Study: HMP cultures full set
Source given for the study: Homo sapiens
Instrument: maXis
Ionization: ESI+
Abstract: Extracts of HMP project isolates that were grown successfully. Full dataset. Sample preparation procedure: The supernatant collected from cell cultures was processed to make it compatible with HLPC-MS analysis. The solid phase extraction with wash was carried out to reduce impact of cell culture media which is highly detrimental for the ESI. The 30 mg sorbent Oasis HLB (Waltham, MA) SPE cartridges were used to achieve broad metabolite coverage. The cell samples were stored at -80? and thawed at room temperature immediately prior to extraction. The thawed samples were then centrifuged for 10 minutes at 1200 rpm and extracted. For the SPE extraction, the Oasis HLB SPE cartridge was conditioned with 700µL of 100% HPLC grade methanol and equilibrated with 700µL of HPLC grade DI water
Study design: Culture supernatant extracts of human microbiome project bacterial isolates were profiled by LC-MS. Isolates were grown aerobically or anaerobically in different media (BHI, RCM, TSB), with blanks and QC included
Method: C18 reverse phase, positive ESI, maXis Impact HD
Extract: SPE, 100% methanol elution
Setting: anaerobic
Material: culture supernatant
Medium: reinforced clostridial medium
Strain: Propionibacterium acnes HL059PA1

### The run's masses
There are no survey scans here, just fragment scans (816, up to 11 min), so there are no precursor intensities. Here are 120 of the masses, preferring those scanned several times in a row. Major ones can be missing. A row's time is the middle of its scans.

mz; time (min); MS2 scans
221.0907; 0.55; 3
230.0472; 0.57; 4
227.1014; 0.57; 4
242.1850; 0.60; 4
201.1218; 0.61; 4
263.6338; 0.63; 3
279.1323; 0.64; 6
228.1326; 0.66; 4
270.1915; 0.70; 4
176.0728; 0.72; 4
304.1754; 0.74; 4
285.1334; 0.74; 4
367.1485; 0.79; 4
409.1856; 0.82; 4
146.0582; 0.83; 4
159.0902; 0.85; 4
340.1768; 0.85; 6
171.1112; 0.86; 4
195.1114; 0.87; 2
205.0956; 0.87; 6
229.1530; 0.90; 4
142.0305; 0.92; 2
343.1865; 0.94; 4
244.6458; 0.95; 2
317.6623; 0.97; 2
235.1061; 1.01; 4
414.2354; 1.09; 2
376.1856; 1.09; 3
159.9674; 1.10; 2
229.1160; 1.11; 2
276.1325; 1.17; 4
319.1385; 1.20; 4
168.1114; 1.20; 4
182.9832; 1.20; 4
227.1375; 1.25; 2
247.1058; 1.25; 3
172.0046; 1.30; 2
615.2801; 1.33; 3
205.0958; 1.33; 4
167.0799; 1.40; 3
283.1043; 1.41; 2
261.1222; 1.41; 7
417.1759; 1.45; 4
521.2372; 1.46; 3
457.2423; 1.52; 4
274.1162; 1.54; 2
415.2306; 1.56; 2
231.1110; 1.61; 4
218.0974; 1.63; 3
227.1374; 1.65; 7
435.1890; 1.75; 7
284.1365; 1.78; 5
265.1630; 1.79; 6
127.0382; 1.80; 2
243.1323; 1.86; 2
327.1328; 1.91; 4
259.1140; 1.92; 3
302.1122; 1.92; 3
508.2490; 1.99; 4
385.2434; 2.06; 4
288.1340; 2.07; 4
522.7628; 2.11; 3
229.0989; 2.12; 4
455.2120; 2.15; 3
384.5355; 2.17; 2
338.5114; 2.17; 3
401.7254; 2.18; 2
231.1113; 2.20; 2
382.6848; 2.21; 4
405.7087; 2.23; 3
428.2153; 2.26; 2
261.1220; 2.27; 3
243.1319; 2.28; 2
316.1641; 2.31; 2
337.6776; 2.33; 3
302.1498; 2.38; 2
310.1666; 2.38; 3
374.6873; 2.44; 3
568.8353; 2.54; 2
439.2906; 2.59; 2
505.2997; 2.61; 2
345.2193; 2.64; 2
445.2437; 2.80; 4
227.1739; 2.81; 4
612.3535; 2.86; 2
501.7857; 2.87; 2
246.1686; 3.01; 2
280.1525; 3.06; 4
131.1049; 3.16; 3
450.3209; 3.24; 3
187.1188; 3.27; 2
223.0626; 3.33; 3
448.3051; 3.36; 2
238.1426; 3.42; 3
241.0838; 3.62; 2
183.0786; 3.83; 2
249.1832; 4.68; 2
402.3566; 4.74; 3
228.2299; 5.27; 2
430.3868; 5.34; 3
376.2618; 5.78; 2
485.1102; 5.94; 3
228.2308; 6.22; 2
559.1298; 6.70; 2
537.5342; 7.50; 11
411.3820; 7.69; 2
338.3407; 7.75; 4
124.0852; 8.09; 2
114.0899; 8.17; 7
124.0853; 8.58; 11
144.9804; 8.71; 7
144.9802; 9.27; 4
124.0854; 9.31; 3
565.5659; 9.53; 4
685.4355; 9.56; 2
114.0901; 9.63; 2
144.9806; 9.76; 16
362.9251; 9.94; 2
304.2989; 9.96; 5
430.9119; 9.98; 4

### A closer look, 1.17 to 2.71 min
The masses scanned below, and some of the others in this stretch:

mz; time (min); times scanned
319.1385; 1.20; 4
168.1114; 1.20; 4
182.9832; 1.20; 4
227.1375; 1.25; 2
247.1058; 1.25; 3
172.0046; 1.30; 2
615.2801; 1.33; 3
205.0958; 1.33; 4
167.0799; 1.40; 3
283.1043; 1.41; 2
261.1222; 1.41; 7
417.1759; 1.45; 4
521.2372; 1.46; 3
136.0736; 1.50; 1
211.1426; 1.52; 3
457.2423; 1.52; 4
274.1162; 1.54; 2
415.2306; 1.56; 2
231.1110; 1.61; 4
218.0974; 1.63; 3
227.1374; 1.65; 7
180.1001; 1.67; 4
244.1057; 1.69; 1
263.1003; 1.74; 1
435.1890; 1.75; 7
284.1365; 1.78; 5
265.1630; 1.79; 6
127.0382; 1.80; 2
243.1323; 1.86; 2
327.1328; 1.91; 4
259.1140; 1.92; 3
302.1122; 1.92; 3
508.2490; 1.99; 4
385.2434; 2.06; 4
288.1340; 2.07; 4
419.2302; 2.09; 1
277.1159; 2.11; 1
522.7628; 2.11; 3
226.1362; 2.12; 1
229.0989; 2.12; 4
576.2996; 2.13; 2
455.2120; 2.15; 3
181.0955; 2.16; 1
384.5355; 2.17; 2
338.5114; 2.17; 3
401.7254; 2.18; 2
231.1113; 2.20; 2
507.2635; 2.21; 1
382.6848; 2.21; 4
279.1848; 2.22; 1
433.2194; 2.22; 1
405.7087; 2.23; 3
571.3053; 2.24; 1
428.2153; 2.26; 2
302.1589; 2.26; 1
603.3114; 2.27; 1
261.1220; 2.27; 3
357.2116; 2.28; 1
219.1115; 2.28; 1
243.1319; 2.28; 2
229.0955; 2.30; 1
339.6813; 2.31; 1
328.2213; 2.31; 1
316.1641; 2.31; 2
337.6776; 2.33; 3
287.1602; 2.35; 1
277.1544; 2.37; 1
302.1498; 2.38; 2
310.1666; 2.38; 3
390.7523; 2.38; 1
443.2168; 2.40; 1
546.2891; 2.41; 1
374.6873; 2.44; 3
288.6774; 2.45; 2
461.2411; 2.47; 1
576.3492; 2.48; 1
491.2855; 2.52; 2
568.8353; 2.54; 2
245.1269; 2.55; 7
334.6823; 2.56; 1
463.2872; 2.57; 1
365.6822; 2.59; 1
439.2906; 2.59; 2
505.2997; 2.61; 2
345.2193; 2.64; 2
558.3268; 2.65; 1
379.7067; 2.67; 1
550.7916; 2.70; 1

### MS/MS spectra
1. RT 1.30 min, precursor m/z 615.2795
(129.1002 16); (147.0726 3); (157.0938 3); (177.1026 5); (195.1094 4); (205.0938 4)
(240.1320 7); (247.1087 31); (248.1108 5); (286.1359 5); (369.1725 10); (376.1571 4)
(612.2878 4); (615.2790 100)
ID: Likely formula C26H42N6O9S ([M+H]+, ion C26H43N6O9S+). This scan alone may not settle the call. (p = 0.74).
Peak assignments:
615.2790 precursor
177.1026 C10H13N2O+

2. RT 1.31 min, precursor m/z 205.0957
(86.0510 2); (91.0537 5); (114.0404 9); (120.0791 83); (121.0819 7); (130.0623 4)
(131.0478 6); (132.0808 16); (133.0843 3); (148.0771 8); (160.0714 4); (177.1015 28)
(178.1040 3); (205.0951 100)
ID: Composition C11H13N2O2+; not identified further. This scan alone may not settle the call.

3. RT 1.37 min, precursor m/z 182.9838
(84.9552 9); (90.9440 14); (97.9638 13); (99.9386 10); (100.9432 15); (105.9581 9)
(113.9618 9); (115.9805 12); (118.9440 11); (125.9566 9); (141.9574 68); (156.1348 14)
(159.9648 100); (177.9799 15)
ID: Reads as inorganic or metal-containing ion. This scan alone may not settle the call. (p = 0.67)

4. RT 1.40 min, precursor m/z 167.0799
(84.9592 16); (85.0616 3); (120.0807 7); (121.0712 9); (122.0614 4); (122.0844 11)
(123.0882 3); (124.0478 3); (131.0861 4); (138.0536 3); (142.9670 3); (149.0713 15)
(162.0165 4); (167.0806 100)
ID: Low-mass fragments fit 120.0807 C8H10N+. Commonly read as 120.0807 (phenylalanine immonium), though other structures fit. No formula scored well. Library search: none.

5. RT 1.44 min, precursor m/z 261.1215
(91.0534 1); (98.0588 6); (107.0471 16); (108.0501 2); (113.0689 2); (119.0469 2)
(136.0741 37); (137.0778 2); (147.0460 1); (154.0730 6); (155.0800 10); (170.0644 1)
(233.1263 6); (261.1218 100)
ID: [M+H]+ of C14H16N2O3; probably cyclo(tyrosyl-prolyl), O=C1NC(Cc2ccc(O)cc2)C(=O)N2CCCC12 or a near isomer. (p = 0.85). Class: Carboxylic acids and derivatives.
Peak assignments:
261.1218 precursor
233.1263 C13H17N2O2+ (loss of CO)
155.0800 C7H11N2O2+
154.0730 C7H10N2O2+•
136.0741 C8H10NO+
98.0588 C5H8NO+

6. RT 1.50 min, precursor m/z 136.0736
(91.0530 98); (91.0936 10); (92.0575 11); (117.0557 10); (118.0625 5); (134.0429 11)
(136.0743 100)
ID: Tentative composition C6H11NNaO+. This scan alone may not settle the call.

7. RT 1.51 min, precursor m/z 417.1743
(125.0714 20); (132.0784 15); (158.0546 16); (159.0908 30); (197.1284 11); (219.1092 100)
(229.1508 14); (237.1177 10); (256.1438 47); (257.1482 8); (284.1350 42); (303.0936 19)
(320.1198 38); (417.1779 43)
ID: Tentatively O=C(O)CC(NC(=O)C(Cc1c[nH]c2ccccc12)NC(=O)C1CCCN1)C(=O)O or a related isomer (C20H24N4O6, [M+H]+). (p = 0.55).
Peak assignments:
417.1779 precursor
284.1350 C13H20N2O5+•
256.1438 C15H18N3O+
237.1177 C7H17N4O5+
219.1092 C7H15N4O4+
197.1284 C10H17N2O2+
159.0908 C10H11N2+
158.0546 C5H8N3O3+
125.0714 C6H9N2O+

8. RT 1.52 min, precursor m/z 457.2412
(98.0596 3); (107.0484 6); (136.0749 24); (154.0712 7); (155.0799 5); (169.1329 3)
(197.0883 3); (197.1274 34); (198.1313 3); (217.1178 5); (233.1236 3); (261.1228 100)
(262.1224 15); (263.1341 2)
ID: Tentatively Mabetailiamide, CC(C)C1NC(=O)C2CCCN2C(=O)C(Cc2ccc(O)cc2)NC(=O)C2CCCN2C1=O or a related isomer (C24H32N4O5, [M+H]+). (p = 0.58). Class: Carboxylic acids and derivatives.
Peak assignments:
262.1224 C18H16NO+
261.1228 C14H17N2O3+
217.1178 C9H17N2O4+
197.1274 C10H17N2O2+
155.0799 C7H11N2O2+
154.0712 C4H12NO5+
136.0749 C8H10NO+
107.0484 C7H7O+

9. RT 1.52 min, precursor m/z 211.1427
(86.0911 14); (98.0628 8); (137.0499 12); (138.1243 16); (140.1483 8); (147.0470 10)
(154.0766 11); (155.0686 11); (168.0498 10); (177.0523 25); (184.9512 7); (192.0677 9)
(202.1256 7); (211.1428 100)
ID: Composition C11H19N2O2+; not identified further. This scan alone may not settle the call.

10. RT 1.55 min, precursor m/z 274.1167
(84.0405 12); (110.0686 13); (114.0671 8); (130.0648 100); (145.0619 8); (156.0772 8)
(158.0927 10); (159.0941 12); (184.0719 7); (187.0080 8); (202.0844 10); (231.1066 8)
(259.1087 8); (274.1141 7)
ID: Likely formula C14H15N3O3 ([M+H]+, ion C14H16N3O3+). This scan alone may not settle the call. (p = 0.72).
Peak assignments:
202.0844 C12H12NO2+ (loss of C2H4N2O)
184.0719 C7H10N3O3+ (loss of C7H6)
158.0927 C6H12N3O2+
156.0772 C6H10N3O2+
130.0648 C9H8N+

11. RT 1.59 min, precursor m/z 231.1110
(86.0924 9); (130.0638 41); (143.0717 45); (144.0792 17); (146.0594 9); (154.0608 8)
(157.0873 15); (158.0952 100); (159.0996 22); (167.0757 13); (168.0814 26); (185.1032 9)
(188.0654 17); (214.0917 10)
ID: [M+H]+ of C13H14N2O2, probably Tetrahydroharman-3-carboxylic acid, CC1NC(C(=O)O)Cc2c1[nH]c1ccccc21. (p = 0.70). Class: Harmala alkaloids.
Ranked candidates for C13H14N2O2 [M+H]+:
Tetrahydroharman-3-carboxylic acid, CC1NC(C(=O)O)Cc2c1[nH]c1ccccc21: 0.70
CC1c2c([nH]c3ccccc23)CNC1C(=O)O: 0.04
none of these: 0.26
Peak assignments:
168.0814 C12H10N+ (loss of CH5NO2)
158.0952 C11H12N+ (loss of C2H3NO2)
157.0873 C11H11N+•
146.0594 C9H8NO+ (loss of C4H7NO)
144.0792 C10H10N+ (loss of C3H5NO2)
143.0717 C10H9N+•
130.0638 C9H8N+ indolylmethyl (quinolinium)

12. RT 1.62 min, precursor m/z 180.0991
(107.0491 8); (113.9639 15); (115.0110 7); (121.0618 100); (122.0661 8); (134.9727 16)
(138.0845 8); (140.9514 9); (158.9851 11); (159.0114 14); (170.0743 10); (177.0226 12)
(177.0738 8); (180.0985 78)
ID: No formula scored well. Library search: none.

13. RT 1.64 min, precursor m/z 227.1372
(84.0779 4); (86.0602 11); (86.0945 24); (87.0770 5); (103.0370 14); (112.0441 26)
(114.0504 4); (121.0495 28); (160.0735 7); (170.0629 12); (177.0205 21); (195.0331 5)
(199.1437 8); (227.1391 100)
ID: Composition C11H19N2O3+; not identified further. This scan alone may not settle the call. Some main peaks are unassigned, so the spectrum may be mixed.

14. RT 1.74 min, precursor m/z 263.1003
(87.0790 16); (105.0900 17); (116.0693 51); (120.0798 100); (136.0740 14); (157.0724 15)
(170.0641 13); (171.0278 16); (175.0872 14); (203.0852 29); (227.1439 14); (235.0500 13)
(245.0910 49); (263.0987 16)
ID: Likely formula C13H14N2O4 ([M+H]+, ion C13H15N2O4+). This scan alone may not settle the call. (p = 0.75).
Ranked candidates for C13H14N2O4 [M+H]+:
O=C(O)CC1NC(=O)C(Cc2ccccc2)NC1=O: 0.12
CC1(c2ccccc2)NC(=O)N(CCC(=O)O)C1=O: 0.03
none of these: 0.85
Peak assignments:
245.0910 C13H13N2O3+ (loss of H2O)
175.0872 C10H11N2O+ (loss of C3H4O3)
120.0798 C8H10N+
116.0693 C5H10NO2+
87.0790 C5H11O+

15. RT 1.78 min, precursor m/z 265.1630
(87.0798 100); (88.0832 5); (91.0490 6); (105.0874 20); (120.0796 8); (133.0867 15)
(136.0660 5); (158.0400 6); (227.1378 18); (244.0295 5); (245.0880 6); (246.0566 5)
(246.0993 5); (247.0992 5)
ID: Tentative composition C12H25O6+. This scan alone may not settle the call. (p = 0.83).
Ranked candidates for C12H24O6 [M+H]+:
18-Crown-6, C1COCCOCCOCCOCCOCCO1: 0.17
2-ethoxy-2-(4-methoxybutoxy)-2-propoxyacetic acid, CCCOC(OCC)(OCCCCOC)C(=O)O: 0.03
none of these: 0.80
Peak assignments:
133.0867 C6H13O3+
87.0798 C5H11O+

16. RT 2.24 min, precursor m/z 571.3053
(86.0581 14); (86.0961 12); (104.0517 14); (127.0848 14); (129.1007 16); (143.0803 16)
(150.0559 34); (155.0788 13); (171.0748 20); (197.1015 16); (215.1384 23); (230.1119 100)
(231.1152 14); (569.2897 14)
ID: Tentative composition C25H43N6O9+. (p = 0.57).
Ranked candidates for C25H42N6O9 [M+H]+:
CCC(C)C(NC(=O)C(N)CCC(=O)O)C(=O)NC(C(=O)N1CCCC1C(=O)NC(CC(N)=O)C(=O)O)C(C)C: 0.28
none of these: 0.72
Peak assignments:
230.1119 C9H16N3O4+
215.1384 C10H19N2O3+
155.0788 C5H9N5O+•
143.0803 C6H11N2O2+
86.0961 C5H12N+

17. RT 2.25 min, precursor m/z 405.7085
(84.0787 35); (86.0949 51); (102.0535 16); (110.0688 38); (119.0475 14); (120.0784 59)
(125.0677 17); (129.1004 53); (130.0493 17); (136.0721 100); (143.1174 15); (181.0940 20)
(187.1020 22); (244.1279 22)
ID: Low-mass fragments fit 130.0493 C5H8NO3+, 102.0535 C4H8NO2+. No formula scored well. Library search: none.

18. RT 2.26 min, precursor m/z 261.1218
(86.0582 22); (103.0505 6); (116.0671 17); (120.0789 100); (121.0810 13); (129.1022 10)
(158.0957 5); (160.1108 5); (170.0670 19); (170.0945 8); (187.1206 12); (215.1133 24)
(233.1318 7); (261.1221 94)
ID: [M+H]+ of C14H16N2O3; probably cyclo(-L-Phe-D-6-Hyp), O=C1C(Cc2ccccc2)N=C(O)C2(O)CCCN12 or a near isomer. (p = 0.71). Class: Carboxylic acids and derivatives.
Peak assignments:
261.1221 precursor
170.0670 C7H10N2O3+•
160.1108 C11H14N+
158.0957 C11H12N+
129.1022 C6H13N2O+
103.0505 C3H7N2O2+

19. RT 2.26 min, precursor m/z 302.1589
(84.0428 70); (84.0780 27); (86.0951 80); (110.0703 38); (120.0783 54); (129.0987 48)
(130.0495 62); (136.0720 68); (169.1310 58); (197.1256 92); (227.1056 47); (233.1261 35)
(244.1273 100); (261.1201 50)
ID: Low-mass fragments fit 130.0495 C5H8NO3+, 86.0951 C5H12N+. Commonly read as 86.0951 (leucine or isoleucine immonium), though other structures fit. No formula scored well. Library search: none.

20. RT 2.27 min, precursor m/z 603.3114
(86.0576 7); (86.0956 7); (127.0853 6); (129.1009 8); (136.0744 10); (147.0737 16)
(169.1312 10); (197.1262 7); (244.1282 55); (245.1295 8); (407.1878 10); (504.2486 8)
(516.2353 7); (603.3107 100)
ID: [M+H]+ of C29H42N6O8; probably CC(C)C(N)C(=O)N1CCCC1C(=O)NC(Cc1ccc(O)cc1)C(=O)N1CCCC1C(=O)NC(CCC(N)=O)C(=O)O or a near isomer. (p = 0.73). Class: Polypeptides.
Peak assignments:
603.3107 precursor
407.1878 C14H27N6O8+
244.1282 C10H18N3O4+
197.1262 C8H15N5O+•
136.0744 C8H10NO+
129.1009 C6H13N2O+
127.0853 C6H11N2O+
86.0956 C5H12N+

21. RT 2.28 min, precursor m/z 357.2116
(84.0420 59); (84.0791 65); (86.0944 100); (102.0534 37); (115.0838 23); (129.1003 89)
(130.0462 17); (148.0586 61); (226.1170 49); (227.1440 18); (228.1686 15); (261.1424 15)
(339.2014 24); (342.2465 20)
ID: Tentative composition C16H29N4O5+. This scan alone may not settle the call.

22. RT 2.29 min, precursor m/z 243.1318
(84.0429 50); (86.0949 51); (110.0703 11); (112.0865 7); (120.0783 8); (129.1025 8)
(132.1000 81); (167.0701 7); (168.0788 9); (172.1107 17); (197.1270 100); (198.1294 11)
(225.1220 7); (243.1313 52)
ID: Composition C11H19N2O4+; not identified further. This scan alone may not settle the call.

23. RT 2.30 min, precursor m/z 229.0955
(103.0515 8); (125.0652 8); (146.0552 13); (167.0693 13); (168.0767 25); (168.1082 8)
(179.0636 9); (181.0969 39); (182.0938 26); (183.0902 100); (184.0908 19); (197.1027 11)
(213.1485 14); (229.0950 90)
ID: Composition C13H13N2O2+; not identified further. This scan alone may not settle the call.

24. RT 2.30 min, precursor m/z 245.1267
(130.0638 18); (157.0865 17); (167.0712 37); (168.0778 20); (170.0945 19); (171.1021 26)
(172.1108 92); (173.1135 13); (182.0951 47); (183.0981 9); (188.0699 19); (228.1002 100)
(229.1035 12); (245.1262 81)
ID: Likely formula C14H16N2O2 ([M+H]+, ion C14H17N2O2+). (p = 0.78). Class: Harmala alkaloids.
Ranked candidates for C14H16N2O2 [M+H]+:
CC1(C)NC(C(=O)O)Cc2c1[nH]c1ccccc21: 0.40
CCC1NC(C(=O)O)Cc2c1[nH]c1ccccc21: 0.26
none of these: 0.34
Peak assignments:
245.1262 precursor
228.1002 C14H14NO2+ (loss of NH3)
188.0699 C11H10NO2+ (loss of C3H7N)
182.0951 C13H12N+ (loss of CH5NO2)
172.1108 C12H14N+ (loss of C2H3NO2)
167.0712 C12H9N+•
130.0638 C9H8N+

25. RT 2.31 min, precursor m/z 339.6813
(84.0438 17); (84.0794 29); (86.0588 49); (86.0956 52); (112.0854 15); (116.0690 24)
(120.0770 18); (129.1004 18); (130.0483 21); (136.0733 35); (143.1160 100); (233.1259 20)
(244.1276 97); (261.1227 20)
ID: Low-mass fragments fit 86.0956 C5H12N+, 86.0588 C4H8NO+, 84.0794 C5H10N+, 84.0438 C4H6NO+. Commonly read as 86.0956 (leucine or isoleucine immonium), 84.0794 (lysine or pipecolate immonium), 84.0438 (glutamate or glutamine fragment), though other structures fit. No formula scored well. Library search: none.

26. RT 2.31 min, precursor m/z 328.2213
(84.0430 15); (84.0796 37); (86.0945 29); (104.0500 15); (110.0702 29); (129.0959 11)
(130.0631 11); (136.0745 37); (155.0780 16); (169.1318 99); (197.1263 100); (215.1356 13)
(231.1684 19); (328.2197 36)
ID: Likely formula C16H29N3O4 ([M+H]+, ion C16H30N3O4+). This scan alone may not settle the call. (p = 0.77).
Ranked candidates for C16H29N3O4 [M+H]+:
Ile-Pro-Val, CCC(C)C(N)C(=O)N1CCCC1C(=O)NC(C(=O)O)C(C)C: 0.13
Leu-Pro-Val, CC(C)CC(N)C(=O)N1CCCC1C(=O)NC(C(=O)O)C(C)C: 0.09
none of these: 0.78
Peak assignments:
328.2197 precursor
231.1684 C11H23N2O3+ (loss of C5H7NO)
169.1318 C9H17N2O+
136.0745 C8H10NO+
110.0702 C5H8N3+
104.0500 C7H6N+
84.0796 C5H10N+
84.0430 C4H6NO+

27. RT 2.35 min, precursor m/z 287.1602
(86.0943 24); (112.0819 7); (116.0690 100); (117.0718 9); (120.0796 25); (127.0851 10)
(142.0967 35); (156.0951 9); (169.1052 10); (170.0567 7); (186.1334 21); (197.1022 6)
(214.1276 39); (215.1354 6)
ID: Low-mass fragments fit 116.0690 C5H10NO2+. No formula scored well. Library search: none.

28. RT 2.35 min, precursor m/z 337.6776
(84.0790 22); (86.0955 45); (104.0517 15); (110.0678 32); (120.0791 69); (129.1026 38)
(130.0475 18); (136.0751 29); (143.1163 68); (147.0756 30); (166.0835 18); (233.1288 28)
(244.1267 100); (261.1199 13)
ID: Low-mass fragments fit 129.1026 C6H13N2O+, 86.0955 C5H12N+. Commonly read as 86.0955 (leucine or isoleucine immonium), though other structures fit. No formula scored well. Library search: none.

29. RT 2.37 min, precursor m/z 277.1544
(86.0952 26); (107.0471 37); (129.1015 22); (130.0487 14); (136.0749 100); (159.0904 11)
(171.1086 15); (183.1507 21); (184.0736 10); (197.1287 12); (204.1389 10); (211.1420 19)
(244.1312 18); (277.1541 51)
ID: Likely formula C15H20N2O3 ([M+H]+, ion C15H21N2O3+). (p = 0.84). Class: Carboxylic acids and derivatives.
Ranked candidates:
Cyclo(Tyr-Leu), CC(C)CC1NC(=O)C(Cc2ccc(O)cc2)NC1=O as [M+H]+: 0.29
CCC(C)C1NC(=O)C(Cc2ccc(O)cc2)NC1=O as [M+H]+: 0.17
H-Leu-Tyr-OH, CC(C)CC(N)C(=O)NC(Cc1ccc(O)cc1)C(=O)O as [M+H-H2O]+: 0.07
H-Tyr-Leu-OH, CC(C)CC(NC(=O)C(N)Cc1ccc(O)cc1)C(=O)O as [M+H-H2O]+: 0.05
H-Tyr-Ile-OH, CCC(C)C(NC(=O)C(N)Cc1ccc(O)cc1)C(=O)O as [M+H-H2O]+: 0.04
none of these: 0.38
Peak assignments:
277.1541 precursor
211.1420 C11H19N2O2+ (loss of C4H2O)
204.1389 C13H18NO+ (loss of C2H3NO2)
197.1287 C10H17N2O2+ (loss of C5H4O)
159.0904 C10H11N2+
136.0749 C8H10NO+
130.0487 C5H8NO3+
129.1015 C6H13N2O+
86.0952 C5H12N+

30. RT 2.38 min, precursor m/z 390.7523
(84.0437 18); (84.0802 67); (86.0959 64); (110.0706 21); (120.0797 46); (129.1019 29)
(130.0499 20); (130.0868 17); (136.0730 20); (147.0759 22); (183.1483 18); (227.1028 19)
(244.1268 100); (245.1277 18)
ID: Low-mass fragments fit 130.0868 C6H12NO2+, 130.0499 C5H8NO3+, 86.0959 C5H12N+, 84.0802 C5H10N+, 84.0437 C4H6NO+. Commonly read as 86.0959 (leucine or isoleucine immonium), 84.0802 (lysine or pipecolate immonium), 84.0437 (glutamate or glutamine fragment), though other structures fit. No formula scored well. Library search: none.

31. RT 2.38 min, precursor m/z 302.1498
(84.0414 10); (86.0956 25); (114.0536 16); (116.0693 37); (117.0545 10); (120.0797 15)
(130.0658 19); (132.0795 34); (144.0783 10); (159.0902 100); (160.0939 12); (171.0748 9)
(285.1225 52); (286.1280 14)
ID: [M+H]+ of C16H19N3O3; probably trp-pro, NC(Cc1c[nH]c2ccccc12)C(=O)N1CCCC1C(=O)O or a near isomer. (p = 0.79). Class: Carboxylic acids and derivatives.
Peak assignments:
285.1225 C16H17N2O3+ (loss of NH3)
171.0748 C7H11N2O3+
159.0902 C10H11N2+
132.0795 C9H10N+
130.0658 C9H8N+
120.0797 C8H10N+
117.0545 C5H9O3+
116.0693 C5H10NO2+
114.0536 C5H8NO2+
86.0956 C5H12N+

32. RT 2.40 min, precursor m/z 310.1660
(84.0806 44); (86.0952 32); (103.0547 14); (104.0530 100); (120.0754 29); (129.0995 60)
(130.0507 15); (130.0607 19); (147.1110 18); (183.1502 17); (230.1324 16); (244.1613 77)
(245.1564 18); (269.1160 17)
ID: Low-mass fragments fit 103.0547 C8H7+, 86.0952 C5H12N+, 84.0806 C5H10N+. Commonly read as 86.0952 (leucine or isoleucine immonium), 84.0806 (lysine or pipecolate immonium), though other structures fit. No formula scored well. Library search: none.

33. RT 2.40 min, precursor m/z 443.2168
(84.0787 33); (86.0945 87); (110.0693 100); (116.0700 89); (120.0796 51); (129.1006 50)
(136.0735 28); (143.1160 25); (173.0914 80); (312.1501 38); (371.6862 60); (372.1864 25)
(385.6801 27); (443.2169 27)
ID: Low-mass fragments fit 116.0700 C5H10NO2+. No formula scored well. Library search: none.

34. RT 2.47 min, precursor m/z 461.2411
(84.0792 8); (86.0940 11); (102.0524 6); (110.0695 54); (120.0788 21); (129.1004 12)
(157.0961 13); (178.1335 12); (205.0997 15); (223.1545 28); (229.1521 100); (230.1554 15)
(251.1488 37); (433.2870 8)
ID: Likely formula C20H36N4O6S ([M+H]+, ion C20H37N4O6S+).

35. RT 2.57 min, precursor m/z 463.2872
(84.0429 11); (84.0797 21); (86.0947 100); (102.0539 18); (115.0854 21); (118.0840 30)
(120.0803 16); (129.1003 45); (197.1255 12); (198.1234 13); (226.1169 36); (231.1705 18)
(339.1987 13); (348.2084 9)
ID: Low-mass fragments fit 120.0803 C8H10N+, 115.0854 C5H11N2O+, 102.0539 C4H8NO2+, 84.0797 C5H10N+. Commonly read as 120.0803 (phenylalanine immonium), 84.0797 (lysine or pipecolate immonium), though other structures fit. No formula scored well. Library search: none.

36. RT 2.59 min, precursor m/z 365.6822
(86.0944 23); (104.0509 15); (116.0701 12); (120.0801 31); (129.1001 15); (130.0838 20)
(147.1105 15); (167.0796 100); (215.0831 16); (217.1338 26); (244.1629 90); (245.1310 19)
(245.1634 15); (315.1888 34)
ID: Low-mass fragments fit 120.0801 C8H10N+, 116.0701 C5H10NO2+. Commonly read as 120.0801 (phenylalanine immonium), though other structures fit. No formula scored well. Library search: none.

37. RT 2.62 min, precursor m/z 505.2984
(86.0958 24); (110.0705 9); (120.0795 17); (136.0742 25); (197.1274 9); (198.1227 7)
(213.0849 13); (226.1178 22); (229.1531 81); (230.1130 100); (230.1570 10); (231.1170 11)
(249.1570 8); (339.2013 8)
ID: Tentative composition C26H41N4O6+. (p = 0.56).
Peak assignments:
339.2013 C16H27N4O4+
230.1130 C9H16N3O4+
229.1531 C11H21N2O3+
226.1178 C10H16N3O3+
213.0849 C9H13N2O4+
198.1227 C9H16N3O2+
197.1274 C10H17N2O2+
120.0795 C8H10N+
110.0705 C5H8N3+
86.0958 C5H12N+

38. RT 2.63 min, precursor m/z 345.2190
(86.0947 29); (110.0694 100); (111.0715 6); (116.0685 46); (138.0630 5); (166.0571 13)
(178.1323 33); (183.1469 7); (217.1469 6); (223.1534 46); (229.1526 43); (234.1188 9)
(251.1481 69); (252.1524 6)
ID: Reads as magnesium adduct ion (MgC13H34N2O5Na+). (p = 0.51)

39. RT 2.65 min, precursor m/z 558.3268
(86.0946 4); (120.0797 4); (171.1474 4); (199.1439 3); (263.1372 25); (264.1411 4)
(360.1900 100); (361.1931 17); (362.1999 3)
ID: [M+H]+ of C29H43N5O6; probably CC(C)C(N)C(=O)NC(C(=O)N1CCCC1C(=O)N1CCCC1C(=O)NC(Cc1ccccc1)C(=O)O)C(C)C or a near isomer. (p = 0.78). Class: Polypeptides.
Peak assignments:
360.1900 C19H26N3O4+
263.1372 C14H19N2O3+

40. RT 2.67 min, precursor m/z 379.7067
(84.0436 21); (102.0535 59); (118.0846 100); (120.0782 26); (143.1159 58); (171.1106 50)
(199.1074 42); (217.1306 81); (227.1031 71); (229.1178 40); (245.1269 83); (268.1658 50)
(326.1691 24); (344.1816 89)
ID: Low-mass fragments fit 102.0535 C4H8NO2+. No formula scored well. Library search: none.

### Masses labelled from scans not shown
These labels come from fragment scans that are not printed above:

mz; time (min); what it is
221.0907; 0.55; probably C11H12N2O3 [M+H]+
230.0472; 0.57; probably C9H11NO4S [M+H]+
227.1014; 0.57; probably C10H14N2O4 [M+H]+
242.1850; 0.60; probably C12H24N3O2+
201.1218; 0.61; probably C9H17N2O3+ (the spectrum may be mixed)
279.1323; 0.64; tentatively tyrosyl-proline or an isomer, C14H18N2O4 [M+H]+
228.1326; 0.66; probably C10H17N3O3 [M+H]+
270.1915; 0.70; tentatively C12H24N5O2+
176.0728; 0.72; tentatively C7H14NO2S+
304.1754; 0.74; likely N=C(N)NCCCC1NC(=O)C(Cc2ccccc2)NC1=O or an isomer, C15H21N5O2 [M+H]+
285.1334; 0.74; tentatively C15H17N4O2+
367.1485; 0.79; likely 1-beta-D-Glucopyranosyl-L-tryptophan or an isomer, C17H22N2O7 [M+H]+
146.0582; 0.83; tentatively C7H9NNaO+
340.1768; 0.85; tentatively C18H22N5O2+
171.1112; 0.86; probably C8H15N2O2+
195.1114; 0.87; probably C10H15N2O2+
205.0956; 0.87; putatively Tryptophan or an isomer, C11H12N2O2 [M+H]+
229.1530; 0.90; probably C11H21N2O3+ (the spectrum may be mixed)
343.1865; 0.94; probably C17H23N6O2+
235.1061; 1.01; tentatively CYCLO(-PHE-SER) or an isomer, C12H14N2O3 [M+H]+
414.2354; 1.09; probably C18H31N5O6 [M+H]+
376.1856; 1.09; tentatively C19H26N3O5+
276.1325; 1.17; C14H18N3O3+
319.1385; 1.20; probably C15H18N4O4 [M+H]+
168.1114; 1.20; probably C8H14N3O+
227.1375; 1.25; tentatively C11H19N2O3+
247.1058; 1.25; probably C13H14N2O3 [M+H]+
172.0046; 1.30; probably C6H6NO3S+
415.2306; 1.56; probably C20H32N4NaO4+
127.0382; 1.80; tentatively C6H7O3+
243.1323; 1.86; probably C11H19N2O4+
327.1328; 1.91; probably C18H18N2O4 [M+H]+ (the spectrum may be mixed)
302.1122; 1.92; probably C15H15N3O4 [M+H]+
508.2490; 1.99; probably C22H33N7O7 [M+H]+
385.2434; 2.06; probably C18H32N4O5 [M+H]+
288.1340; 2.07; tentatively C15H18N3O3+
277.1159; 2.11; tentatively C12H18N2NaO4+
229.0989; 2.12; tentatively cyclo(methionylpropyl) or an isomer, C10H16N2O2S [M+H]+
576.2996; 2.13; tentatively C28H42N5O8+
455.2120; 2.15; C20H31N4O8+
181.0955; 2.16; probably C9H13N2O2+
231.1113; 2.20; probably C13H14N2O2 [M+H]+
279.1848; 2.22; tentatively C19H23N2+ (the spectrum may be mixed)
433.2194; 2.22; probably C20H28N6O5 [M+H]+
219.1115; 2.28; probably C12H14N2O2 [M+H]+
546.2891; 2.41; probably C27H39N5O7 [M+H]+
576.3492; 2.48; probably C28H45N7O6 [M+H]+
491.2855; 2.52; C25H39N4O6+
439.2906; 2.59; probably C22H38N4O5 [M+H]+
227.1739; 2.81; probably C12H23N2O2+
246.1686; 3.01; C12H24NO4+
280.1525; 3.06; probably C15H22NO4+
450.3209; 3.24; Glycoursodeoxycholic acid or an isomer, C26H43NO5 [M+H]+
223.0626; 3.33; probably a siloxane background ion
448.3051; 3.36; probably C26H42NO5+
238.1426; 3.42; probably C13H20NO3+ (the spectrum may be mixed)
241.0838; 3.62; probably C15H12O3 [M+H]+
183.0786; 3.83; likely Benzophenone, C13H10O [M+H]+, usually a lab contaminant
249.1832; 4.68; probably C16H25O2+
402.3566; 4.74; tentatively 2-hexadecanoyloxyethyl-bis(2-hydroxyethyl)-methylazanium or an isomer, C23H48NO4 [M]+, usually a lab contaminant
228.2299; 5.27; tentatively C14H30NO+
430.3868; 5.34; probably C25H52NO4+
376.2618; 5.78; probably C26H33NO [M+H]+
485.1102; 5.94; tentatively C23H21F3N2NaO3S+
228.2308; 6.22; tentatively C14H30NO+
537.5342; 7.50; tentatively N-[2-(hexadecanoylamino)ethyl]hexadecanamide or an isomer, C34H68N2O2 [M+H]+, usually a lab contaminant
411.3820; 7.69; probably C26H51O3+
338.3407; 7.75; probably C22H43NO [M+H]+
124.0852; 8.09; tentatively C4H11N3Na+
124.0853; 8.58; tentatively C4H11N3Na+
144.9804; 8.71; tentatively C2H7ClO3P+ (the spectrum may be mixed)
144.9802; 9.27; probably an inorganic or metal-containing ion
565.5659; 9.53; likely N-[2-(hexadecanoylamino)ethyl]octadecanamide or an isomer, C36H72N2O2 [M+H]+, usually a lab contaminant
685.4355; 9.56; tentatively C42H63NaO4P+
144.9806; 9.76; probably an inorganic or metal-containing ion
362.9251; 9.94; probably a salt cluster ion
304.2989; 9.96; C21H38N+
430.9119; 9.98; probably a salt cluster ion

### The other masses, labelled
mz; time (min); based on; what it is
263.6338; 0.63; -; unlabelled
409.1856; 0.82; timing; probably [2M+H]+ of the molecule that gives 205.0956 (putatively Tryptophan or an isomer)
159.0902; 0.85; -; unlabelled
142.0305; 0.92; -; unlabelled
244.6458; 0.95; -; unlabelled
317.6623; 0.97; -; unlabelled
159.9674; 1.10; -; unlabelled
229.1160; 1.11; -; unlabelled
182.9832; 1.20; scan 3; probably an inorganic or metal-containing ion
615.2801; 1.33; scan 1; probably C26H42N6O9S [M+H]+
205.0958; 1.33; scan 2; probably C11H13N2O2+
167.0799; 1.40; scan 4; unlabelled
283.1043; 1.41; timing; probably [M+Na]+ of the molecule that gives 261.1222 (likely cyclo(tyrosyl-prolyl) or an isomer)
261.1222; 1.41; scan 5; likely cyclo(tyrosyl-prolyl) or an isomer, C14H16N2O3 [M+H]+
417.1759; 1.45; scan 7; tentatively O=C(O)CC(NC(=O)C(Cc1c[nH]c2ccccc12)NC(=O)C1CCCN1)C(=O)O or an isomer, C20H24N4O6 [M+H]+
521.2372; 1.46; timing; probably [2M+H]+ of the molecule that gives 261.1222 (likely cyclo(tyrosyl-prolyl) or an isomer)
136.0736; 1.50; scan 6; tentatively C6H11NNaO+
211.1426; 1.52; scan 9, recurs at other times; probably C11H19N2O2+ (perhaps background, or a peak's tail)
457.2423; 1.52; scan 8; tentatively Mabetailiamide or an isomer, C24H32N4O5 [M+H]+
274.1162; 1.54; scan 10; probably C14H15N3O3 [M+H]+
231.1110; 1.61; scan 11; likely Tetrahydroharman-3-carboxylic acid, C13H14N2O2 [M+H]+
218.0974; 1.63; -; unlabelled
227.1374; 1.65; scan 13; probably C11H19N2O3+ (the spectrum may be mixed)
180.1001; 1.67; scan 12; unlabelled
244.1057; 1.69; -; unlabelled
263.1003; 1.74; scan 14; probably C13H14N2O4 [M+H]+
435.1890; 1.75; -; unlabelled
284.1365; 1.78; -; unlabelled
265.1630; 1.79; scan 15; tentatively C12H25O6+
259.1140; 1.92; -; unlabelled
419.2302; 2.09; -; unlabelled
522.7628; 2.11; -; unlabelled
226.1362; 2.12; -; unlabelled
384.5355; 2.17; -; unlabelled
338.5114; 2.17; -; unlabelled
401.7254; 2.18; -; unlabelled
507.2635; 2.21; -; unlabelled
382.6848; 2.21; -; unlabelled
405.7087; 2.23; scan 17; unlabelled
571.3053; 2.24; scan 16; tentatively C25H43N6O9+
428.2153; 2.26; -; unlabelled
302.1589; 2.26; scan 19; unlabelled
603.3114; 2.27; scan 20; likely CC(C)C(N)C(=O)N1CCCC1C(=O)NC(Cc1ccc(O)cc1)C(=O)N1CCCC1C(=O)NC(CCC(N)=O)C(=O)O or an isomer, C29H42N6O8 [M+H]+
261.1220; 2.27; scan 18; likely cyclo(-L-Phe-D-6-Hyp) or an isomer, C14H16N2O3 [M+H]+
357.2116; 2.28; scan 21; tentatively C16H29N4O5+
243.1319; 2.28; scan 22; probably C11H19N2O4+
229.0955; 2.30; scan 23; probably C13H13N2O2+
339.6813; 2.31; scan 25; unlabelled
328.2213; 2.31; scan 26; probably C16H29N3O4 [M+H]+
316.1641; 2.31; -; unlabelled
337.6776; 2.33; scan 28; unlabelled
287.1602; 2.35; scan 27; unlabelled
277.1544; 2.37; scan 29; probably C15H20N2O3 [M+H]+
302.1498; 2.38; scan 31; likely trp-pro or an isomer, C16H19N3O3 [M+H]+
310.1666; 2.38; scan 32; unlabelled
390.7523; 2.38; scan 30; unlabelled
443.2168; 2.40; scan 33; unlabelled
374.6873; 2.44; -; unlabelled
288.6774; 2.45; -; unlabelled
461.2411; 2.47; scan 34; probably C20H36N4O6S [M+H]+
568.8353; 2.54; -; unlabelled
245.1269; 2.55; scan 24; probably C14H16N2O2 [M+H]+
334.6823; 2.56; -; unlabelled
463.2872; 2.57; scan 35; unlabelled
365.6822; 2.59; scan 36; unlabelled
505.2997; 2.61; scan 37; tentatively C26H41N4O6+
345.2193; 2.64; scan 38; probably a magnesium adduct ion
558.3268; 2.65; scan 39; likely CC(C)C(N)C(=O)NC(C(=O)N1CCCC1C(=O)N1CCCC1C(=O)NC(Cc1ccccc1)C(=O)O)C(C)C or an isomer, C29H43N5O6 [M+H]+
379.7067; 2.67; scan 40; unlabelled
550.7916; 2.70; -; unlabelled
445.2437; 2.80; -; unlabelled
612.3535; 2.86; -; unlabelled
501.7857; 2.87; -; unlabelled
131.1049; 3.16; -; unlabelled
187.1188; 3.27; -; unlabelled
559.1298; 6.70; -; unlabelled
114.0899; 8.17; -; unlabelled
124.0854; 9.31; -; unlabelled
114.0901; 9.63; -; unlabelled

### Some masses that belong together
- At 0.87 min, 2 masses probably come from one molecule, putatively Tryptophan or an isomer (C11H12N2O2): 205.0956 [M+H]+ and 409.1856 [2M+H]+.
- At 1.41 min, 3 masses probably come from one molecule, likely cyclo(tyrosyl-prolyl) or an isomer (C14H16N2O3): 261.1222 [M+H]+, 283.1043 [M+Na]+ and 521.2372 [2M+H]+.